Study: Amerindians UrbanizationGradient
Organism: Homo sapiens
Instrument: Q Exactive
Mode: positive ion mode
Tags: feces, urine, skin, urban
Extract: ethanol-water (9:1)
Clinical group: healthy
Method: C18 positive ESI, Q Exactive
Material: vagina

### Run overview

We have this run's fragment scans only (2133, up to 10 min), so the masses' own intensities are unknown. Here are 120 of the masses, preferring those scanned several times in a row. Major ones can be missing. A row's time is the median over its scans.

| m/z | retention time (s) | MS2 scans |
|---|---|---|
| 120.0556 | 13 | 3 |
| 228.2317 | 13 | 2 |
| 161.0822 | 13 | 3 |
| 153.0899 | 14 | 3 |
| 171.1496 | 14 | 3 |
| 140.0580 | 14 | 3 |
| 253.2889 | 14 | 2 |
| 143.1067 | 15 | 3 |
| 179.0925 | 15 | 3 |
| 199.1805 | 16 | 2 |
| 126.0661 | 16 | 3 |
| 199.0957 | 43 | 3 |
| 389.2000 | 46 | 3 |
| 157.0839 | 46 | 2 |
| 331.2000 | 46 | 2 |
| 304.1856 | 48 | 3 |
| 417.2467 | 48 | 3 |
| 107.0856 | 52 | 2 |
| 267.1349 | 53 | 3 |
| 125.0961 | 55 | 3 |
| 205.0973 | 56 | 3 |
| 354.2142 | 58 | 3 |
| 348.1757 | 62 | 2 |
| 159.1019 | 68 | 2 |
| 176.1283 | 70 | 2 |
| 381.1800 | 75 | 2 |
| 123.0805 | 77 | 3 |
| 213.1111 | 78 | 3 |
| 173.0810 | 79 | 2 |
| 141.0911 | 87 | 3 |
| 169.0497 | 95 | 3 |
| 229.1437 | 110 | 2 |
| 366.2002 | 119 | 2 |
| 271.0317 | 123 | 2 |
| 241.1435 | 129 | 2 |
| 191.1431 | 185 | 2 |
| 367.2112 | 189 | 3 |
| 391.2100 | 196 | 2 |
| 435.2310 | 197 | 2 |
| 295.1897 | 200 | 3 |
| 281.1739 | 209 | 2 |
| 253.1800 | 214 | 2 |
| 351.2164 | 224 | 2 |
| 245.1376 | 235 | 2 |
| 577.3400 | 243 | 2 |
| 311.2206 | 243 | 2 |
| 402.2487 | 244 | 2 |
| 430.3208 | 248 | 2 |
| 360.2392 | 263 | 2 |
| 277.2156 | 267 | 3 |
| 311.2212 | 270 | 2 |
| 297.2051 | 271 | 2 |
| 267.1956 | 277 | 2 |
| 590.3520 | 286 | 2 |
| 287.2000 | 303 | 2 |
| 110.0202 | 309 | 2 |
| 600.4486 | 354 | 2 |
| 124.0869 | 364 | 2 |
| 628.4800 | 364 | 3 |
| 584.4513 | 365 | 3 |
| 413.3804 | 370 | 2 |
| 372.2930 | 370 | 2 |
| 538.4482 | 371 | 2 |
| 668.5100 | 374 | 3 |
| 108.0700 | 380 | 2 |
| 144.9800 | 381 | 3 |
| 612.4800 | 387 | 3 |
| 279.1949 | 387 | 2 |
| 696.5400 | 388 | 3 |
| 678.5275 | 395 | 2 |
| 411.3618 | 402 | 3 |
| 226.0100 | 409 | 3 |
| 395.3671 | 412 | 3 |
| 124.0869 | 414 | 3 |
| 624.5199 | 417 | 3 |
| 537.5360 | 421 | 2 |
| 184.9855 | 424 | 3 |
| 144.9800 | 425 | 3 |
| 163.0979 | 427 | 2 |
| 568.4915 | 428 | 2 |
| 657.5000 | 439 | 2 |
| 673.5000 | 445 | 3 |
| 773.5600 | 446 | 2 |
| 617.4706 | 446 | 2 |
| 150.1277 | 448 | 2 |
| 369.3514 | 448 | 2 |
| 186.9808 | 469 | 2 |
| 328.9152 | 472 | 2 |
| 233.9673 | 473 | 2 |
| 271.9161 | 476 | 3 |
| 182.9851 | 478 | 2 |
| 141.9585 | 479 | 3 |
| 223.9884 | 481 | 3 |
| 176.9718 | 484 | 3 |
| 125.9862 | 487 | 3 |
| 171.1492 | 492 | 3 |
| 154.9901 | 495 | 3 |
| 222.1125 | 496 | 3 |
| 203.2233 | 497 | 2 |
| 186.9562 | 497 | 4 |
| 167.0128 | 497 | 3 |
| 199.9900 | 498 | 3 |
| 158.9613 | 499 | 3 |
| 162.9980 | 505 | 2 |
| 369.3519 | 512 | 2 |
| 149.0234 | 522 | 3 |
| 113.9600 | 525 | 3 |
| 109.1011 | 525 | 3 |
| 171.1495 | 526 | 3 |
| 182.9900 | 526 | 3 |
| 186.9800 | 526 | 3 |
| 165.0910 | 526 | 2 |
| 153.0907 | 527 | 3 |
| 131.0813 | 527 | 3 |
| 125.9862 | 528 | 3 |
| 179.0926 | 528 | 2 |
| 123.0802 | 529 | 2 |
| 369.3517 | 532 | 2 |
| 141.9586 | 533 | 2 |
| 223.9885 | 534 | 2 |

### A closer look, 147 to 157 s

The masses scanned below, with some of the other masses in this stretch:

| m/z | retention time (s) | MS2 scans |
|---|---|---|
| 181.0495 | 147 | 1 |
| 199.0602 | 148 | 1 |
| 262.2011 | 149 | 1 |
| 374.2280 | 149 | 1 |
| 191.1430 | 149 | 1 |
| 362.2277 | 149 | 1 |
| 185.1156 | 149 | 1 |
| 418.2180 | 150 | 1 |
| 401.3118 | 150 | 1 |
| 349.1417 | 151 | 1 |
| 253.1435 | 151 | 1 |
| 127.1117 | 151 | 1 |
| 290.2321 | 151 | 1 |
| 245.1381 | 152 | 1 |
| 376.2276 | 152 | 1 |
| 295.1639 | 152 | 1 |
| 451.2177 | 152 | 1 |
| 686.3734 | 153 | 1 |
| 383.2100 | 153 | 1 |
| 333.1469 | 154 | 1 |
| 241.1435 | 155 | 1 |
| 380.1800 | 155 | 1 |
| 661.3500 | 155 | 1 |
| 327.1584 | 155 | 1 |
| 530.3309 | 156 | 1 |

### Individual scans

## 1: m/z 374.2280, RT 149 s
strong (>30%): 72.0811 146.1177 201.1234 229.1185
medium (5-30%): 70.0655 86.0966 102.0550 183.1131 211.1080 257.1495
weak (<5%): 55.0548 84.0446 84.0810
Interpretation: C17H32N3O6+; most likely C17H31N3O6 as [M+H]+. No structure assigned. Estimated probability 0.97. Likely class: Polypeptides.
Peak assignments:
  70.0655 C4H8N+
  72.0811 C4H10N+
  84.0446 C4H6NO+
  86.0966 C5H12N+
  102.0550 C4H8NO2+
  146.1177 C7H16NO2+
  183.1131 C9H15N2O2+
  201.1234 C9H17N2O3+
  211.1080 C10H15N2O3+
  229.1185 C10H17N2O4+
  257.1495 C12H21N2O4+

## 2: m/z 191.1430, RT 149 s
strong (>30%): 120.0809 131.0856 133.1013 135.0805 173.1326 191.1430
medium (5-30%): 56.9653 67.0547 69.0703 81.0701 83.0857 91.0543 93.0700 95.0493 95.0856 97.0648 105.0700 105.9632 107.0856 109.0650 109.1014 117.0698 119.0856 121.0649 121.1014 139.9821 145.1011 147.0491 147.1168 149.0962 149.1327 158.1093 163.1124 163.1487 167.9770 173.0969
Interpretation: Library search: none. No confident formula. Precursor loses H2O to 173.1326, C3H6 to 149.0962, C2H6O to 145.1011, C4H8 to 135.0805. Small ions: 173.1326 C13H17+, 163.1487 C12H19+, 163.1124 C11H15O+, 149.1327 C11H17+, 147.1168 C11H15+, 145.1011 C11H13+, 131.0856 C10H11+, 120.0809 C8H10N+, 119.0856 C9H11+, 117.0698 C9H9+, 109.1014 C8H13+, 107.0856 C8H11+, 105.0700 C8H9+, 95.0856 C7H11+, 93.0700 C7H9+, 91.0543 C7H7+, 83.0857 C6H11+, 81.0701 C6H9+, 69.0703 C5H9+, 67.0547 C5H7+.

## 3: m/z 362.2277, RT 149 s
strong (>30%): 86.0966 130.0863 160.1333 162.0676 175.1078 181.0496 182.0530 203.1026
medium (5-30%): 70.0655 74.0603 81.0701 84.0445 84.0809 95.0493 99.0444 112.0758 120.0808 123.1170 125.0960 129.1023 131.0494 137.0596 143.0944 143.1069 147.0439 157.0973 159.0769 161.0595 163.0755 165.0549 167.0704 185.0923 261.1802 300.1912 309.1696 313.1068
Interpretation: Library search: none. No confident formula. Small ions: 143.1069 C8H15O2+, 123.1170 C9H15+, 120.0808 C8H10N+, 99.0444 C5H7O2+, 95.0493 C6H7O+, 86.0966 C5H12N+, 84.0809 C5H10N+, 84.0445 C4H6NO+, 81.0701 C6H9+, 74.0603 C3H8NO+, 70.0655 C4H8N+.

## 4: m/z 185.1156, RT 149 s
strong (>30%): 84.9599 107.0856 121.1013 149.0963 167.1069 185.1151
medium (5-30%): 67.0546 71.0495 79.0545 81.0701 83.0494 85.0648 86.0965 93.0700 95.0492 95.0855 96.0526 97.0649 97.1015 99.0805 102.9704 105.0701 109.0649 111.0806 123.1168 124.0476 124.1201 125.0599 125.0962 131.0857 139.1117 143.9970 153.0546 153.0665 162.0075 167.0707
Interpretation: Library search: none. No confident formula. Small ions: 123.1168 C9H15+, 107.0856 C8H11+, 97.1015 C7H13+, 95.0855 C7H11+, 93.0700 C7H9+, 83.0494 C5H7O+, 81.0701 C6H9+, 79.0545 C6H7+, 67.0546 C5H7+.

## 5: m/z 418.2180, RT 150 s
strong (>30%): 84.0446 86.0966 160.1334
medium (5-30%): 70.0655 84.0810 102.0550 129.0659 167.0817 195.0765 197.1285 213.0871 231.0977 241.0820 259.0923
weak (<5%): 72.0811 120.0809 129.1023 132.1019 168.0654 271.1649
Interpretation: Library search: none. Formula candidates: C18H32N3O8+, score 0.28. Small ions: 129.0659 C5H9N2O2+, 102.0550 C4H8NO2+, 86.0966 C5H12N+, 84.0810 C5H10N+, 84.0446 C4H6NO+, 70.0655 C4H8N+.

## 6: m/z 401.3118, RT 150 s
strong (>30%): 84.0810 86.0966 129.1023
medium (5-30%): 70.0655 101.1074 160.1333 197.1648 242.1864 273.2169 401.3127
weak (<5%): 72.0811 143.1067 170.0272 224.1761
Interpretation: C20H41N4O4+; most likely C20H40N4O4 as [M+H]+. No structure assigned. Estimated probability 0.97. Likely class: Polypeptides.
Peak assignments:
  70.0655 C4H8N+
  72.0811 C4H10N+
  84.0810 C5H10N+
  86.0966 C5H12N+
  101.1074 C5H13N2+
  129.1023 C6H13N2O+
  143.1067 C8H15O2+
  160.1333 C8H18NO2+
  197.1648 C11H21N2O+
  224.1761 C12H22N3O+
  242.1864 C12H24N3O2+
  273.2169 C14H29N2O3+
  401.3127 C20H41N4O4+ (precursor)

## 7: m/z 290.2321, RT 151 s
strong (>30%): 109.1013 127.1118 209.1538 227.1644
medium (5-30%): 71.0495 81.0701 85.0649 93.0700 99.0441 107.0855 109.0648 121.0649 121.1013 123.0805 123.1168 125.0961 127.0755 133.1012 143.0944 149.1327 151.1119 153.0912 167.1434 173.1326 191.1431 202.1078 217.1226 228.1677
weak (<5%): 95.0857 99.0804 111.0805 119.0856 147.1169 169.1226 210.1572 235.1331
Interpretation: C15H32NO4+; most likely C15H28O4 as [M+NH4]+. No structure assigned. Estimated probability 0.85.
Peak assignments:
  71.0495 C4H7O+
  81.0701 C6H9+
  85.0649 C5H9O+
  93.0700 C7H9+
  95.0857 C7H11+
  99.0441 C5H7O2+
  107.0855 C8H11+
  109.0648 C7H9O+
  109.1013 C8H13+
  121.0649 C8H9O+
  123.1168 C9H15+
  127.0755 C7H11O2+
  127.1118 C8H15O+
  147.1169 C11H15+
  149.1327 C11H17+
  151.1119 C10H15O+
  153.0912 C9H13O2+
  173.1326 C13H17+
  191.1431 C13H19O+
  209.1538 C13H21O2+
  227.1644 C13H23O3+

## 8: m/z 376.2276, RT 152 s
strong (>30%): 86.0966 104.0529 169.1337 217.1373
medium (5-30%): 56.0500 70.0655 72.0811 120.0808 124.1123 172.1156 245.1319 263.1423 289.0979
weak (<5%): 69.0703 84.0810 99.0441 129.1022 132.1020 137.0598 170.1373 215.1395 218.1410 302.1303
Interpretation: C17H34N3O4S+; most likely C17H33N3O4S as [M+H]+. No structure assigned. A better scan would help confirm this. Estimated probability 0.78.
Peak assignments:
  56.0500 C3H6N+
  70.0655 C4H8N+
  72.0811 C4H10N+
  84.0810 C5H10N+
  86.0966 C5H12N+
  104.0529 C4H10NS+
  120.0808 C8H10N+
  124.1123 C8H14N+
  129.1022 C6H13N2O+
  132.1020 C6H14NO2+
  137.0598 C8H9O2+
  169.1337 C9H17N2O+
  172.1156 C9H18NS+
  217.1373 C10H21N2OS+
  245.1319 C11H21N2O2S+
  263.1423 C11H23N2O3S+

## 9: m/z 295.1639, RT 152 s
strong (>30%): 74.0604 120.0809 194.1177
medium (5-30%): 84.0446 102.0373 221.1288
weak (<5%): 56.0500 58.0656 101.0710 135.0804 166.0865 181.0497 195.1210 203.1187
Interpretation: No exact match. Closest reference: H-Thr-Phe-OH, CC(O)C(N)C(=O)NC(Cc1ccccc1)C(=O)O ([M+H]+ 267.1339), shifted by +28.0313 (+C2H4). That gives C15H22N2O4 ([M+H]+). Treat the relationship as a lead only.
Peak assignments:
  56.0500 C3H6N+
  58.0656 C3H8N+
  74.0604 C3H8NO+
  84.0446 C4H6NO+
  101.0710 C4H9N2O+
  120.0809 C8H10N+
  166.0865 C9H12NO2+
  194.1177 C11H16NO2+
  203.1187 C12H15N2O+ loss of C3H8O3
  221.1288 C12H17N2O2+ loss of C3H6O2

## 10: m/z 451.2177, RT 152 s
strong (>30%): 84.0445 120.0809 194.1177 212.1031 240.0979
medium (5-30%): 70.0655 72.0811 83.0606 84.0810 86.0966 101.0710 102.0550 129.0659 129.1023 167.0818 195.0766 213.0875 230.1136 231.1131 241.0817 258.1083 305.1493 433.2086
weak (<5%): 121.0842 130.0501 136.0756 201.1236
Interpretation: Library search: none. Formula candidates: C21H31N4O7+, score 0.21. Precursor loses H2O to 433.2086. Small ions: 129.0659 C5H9N2O2+, 120.0809 C8H10N+, 102.0550 C4H8NO2+, 101.0710 C4H9N2O+, 86.0966 C5H12N+, 84.0810 C5H10N+, 84.0445 C4H6NO+, 83.0606 C4H7N2+, 72.0811 C4H10N+, 70.0655 C4H8N+.

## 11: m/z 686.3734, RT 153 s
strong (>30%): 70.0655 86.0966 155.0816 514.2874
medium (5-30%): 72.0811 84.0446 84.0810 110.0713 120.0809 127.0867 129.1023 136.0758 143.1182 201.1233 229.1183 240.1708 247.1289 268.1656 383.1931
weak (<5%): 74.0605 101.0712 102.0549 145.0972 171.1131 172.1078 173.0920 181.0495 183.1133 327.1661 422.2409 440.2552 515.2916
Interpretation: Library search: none. No confident formula. Small ions: 143.1182 C7H15N2O+, 120.0809 C8H10N+, 86.0966 C5H12N+, 84.0810 C5H10N+, 84.0446 C4H6NO+, 72.0811 C4H10N+, 70.0655 C4H8N+.

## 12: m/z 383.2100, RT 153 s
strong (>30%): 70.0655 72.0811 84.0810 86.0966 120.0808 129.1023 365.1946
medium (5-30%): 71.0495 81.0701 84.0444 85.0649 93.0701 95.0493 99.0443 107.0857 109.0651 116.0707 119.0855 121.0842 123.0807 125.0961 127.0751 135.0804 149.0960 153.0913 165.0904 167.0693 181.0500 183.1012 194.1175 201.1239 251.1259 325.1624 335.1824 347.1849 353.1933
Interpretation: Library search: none. No confident formula. Small ions: 120.0808 C8H10N+, 119.0855 C9H11+, 116.0707 C5H10NO2+, 109.0651 C7H9O+, 107.0857 C8H11+, 99.0443 C5H7O2+, 93.0701 C7H9+, 86.0966 C5H12N+, 84.0810 C5H10N+, 84.0444 C4H6NO+, 81.0701 C6H9+, 72.0811 C4H10N+, 71.0495 C4H7O+, 70.0655 C4H8N+.

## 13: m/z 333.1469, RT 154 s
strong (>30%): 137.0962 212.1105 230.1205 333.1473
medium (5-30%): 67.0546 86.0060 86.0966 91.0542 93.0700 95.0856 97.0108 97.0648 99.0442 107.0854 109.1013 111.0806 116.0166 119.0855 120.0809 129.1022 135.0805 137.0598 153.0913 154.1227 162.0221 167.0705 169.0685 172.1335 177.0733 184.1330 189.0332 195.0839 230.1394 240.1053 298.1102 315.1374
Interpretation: C14H25N2O5S+; most likely C14H24N2O5S as [M+H]+. No structure assigned. Estimated probability 0.88. Likely class: Carboxylic acids and derivatives.
Structure candidates for C14H24N2O5S [M+H]+, most likely first:
  O=C(O)CCCCCCCC1NC(C(=O)NCC(=O)O)CS1 (in silico): 0.17
  other: 0.83
Peak assignments:
  67.0546 C5H7+
  86.0060 C3H4NS+
  86.0966 C5H12N+
  91.0542 C7H7+
  93.0700 C7H9+
  95.0856 C7H11+
  97.0108 C5H5S+
  97.0648 C6H9O+
  99.0442 C5H7O2+
  107.0854 C8H11+
  109.1013 C8H13+
  111.0806 C7H11O+
  116.0166 C4H6NOS+
  119.0855 C9H11+
  120.0809 C8H10N+
  129.1022 C6H13N2O+
  135.0805 C9H11O+
  137.0598 C8H9O2+
  137.0962 C9H13O+
  153.0913 C9H13O2+
  154.1227 C9H16NO+
  162.0221 C5H8NO3S+
  167.0705 C9H11O3+
  169.0685 C9H13OS+
  172.1335 C9H18NO2+
  177.0733 C11H13S+
  184.1330 C10H18NO2+
  189.0332 C6H9N2O3S+
  195.0839 C11H15OS+
  212.1105 C11H18NOS+
  230.1205 C11H20NO2S+
  230.1394 C11H20NO4+
  240.1053 C12H18NO2S+ loss of C2H7NO3
  298.1102 C14H20NO4S+ loss of H2O + NH3
  315.1374 C14H23N2O4S+ loss of H2O
  333.1473 C14H25N2O5S+ (precursor)

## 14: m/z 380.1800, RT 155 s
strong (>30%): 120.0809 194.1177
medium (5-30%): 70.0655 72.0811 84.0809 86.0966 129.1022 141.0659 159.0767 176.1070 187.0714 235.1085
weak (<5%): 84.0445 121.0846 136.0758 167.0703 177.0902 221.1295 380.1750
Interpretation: Best ion formula, uncertain: C18H26N3O6+. Another ion of the same compound would help confirm this. Estimated probability 0.78.
Peak assignments:
  70.0655 C4H8N+
  72.0811 C4H10N+
  84.0445 C4H6NO+
  84.0809 C5H10N+
  86.0966 C5H12N+
  120.0809 C8H10N+
  129.1022 C6H13N2O+
  141.0659 C6H9N2O2+
  159.0767 C6H11N2O3+
  176.1070 C11H14NO+
  187.0714 C7H11N2O4+
  194.1177 C11H16NO2+
  235.1085 C12H15N2O3+

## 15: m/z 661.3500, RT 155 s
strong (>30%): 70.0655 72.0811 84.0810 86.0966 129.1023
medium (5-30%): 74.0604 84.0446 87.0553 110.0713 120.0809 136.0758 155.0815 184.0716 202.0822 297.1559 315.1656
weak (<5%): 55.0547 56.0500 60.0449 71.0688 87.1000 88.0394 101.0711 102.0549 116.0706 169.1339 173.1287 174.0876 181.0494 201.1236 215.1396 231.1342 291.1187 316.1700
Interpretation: Best ion formula, uncertain: C30H50N6NaO9+. Estimated probability 0.69.
Peak assignments:
  55.0547 C4H7+
  56.0500 C3H6N+
  70.0655 C4H8N+
  72.0811 C4H10N+
  74.0604 C3H8NO+
  84.0446 C4H6NO+
  84.0810 C5H10N+
  86.0966 C5H12N+
  87.0553 C3H7N2O+
  101.0711 C4H9N2O+
  102.0549 C4H8NO2+
  110.0713 C5H8N3+
  116.0706 C5H10NO2+
  120.0809 C8H10N+
  129.1023 C6H13N2O+
  136.0758 C8H10NO+
  155.0815 C7H11N2O2+
  173.1287 C8H17N2O2+
  174.0876 C6H12N3O3+
  184.0716 C7H10N3O3+
  202.0822 C7H12N3O4+

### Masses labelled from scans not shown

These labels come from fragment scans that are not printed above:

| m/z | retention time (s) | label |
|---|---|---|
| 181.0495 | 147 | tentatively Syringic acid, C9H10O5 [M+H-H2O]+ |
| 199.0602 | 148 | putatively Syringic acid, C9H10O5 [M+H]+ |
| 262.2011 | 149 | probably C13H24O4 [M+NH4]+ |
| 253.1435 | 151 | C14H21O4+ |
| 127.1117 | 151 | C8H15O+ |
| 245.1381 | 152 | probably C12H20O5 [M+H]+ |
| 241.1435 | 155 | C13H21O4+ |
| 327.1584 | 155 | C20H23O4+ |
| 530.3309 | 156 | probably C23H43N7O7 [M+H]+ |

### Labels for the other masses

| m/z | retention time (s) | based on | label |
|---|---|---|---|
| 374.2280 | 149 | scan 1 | probably C17H31N3O6 [M+H]+ |
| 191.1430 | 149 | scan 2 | unknown |
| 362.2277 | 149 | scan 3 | unknown |
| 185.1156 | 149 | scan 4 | unknown |
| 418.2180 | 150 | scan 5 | unknown |
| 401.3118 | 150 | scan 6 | probably C20H40N4O4 [M+H]+ |
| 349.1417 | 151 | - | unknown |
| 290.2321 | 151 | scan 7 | probably C15H28O4 [M+NH4]+ |
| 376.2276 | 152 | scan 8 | probably C17H33N3O4S [M+H]+ |
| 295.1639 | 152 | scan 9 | probably C15H22N2O4 [M+H]+ |
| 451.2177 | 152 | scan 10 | unknown |
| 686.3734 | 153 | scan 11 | unknown |
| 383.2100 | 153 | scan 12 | unknown |
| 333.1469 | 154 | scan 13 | probably C14H24N2O5S [M+H]+ |
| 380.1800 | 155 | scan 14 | tentatively C18H26N3O6+ |
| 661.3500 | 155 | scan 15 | tentatively C30H50N6NaO9+ |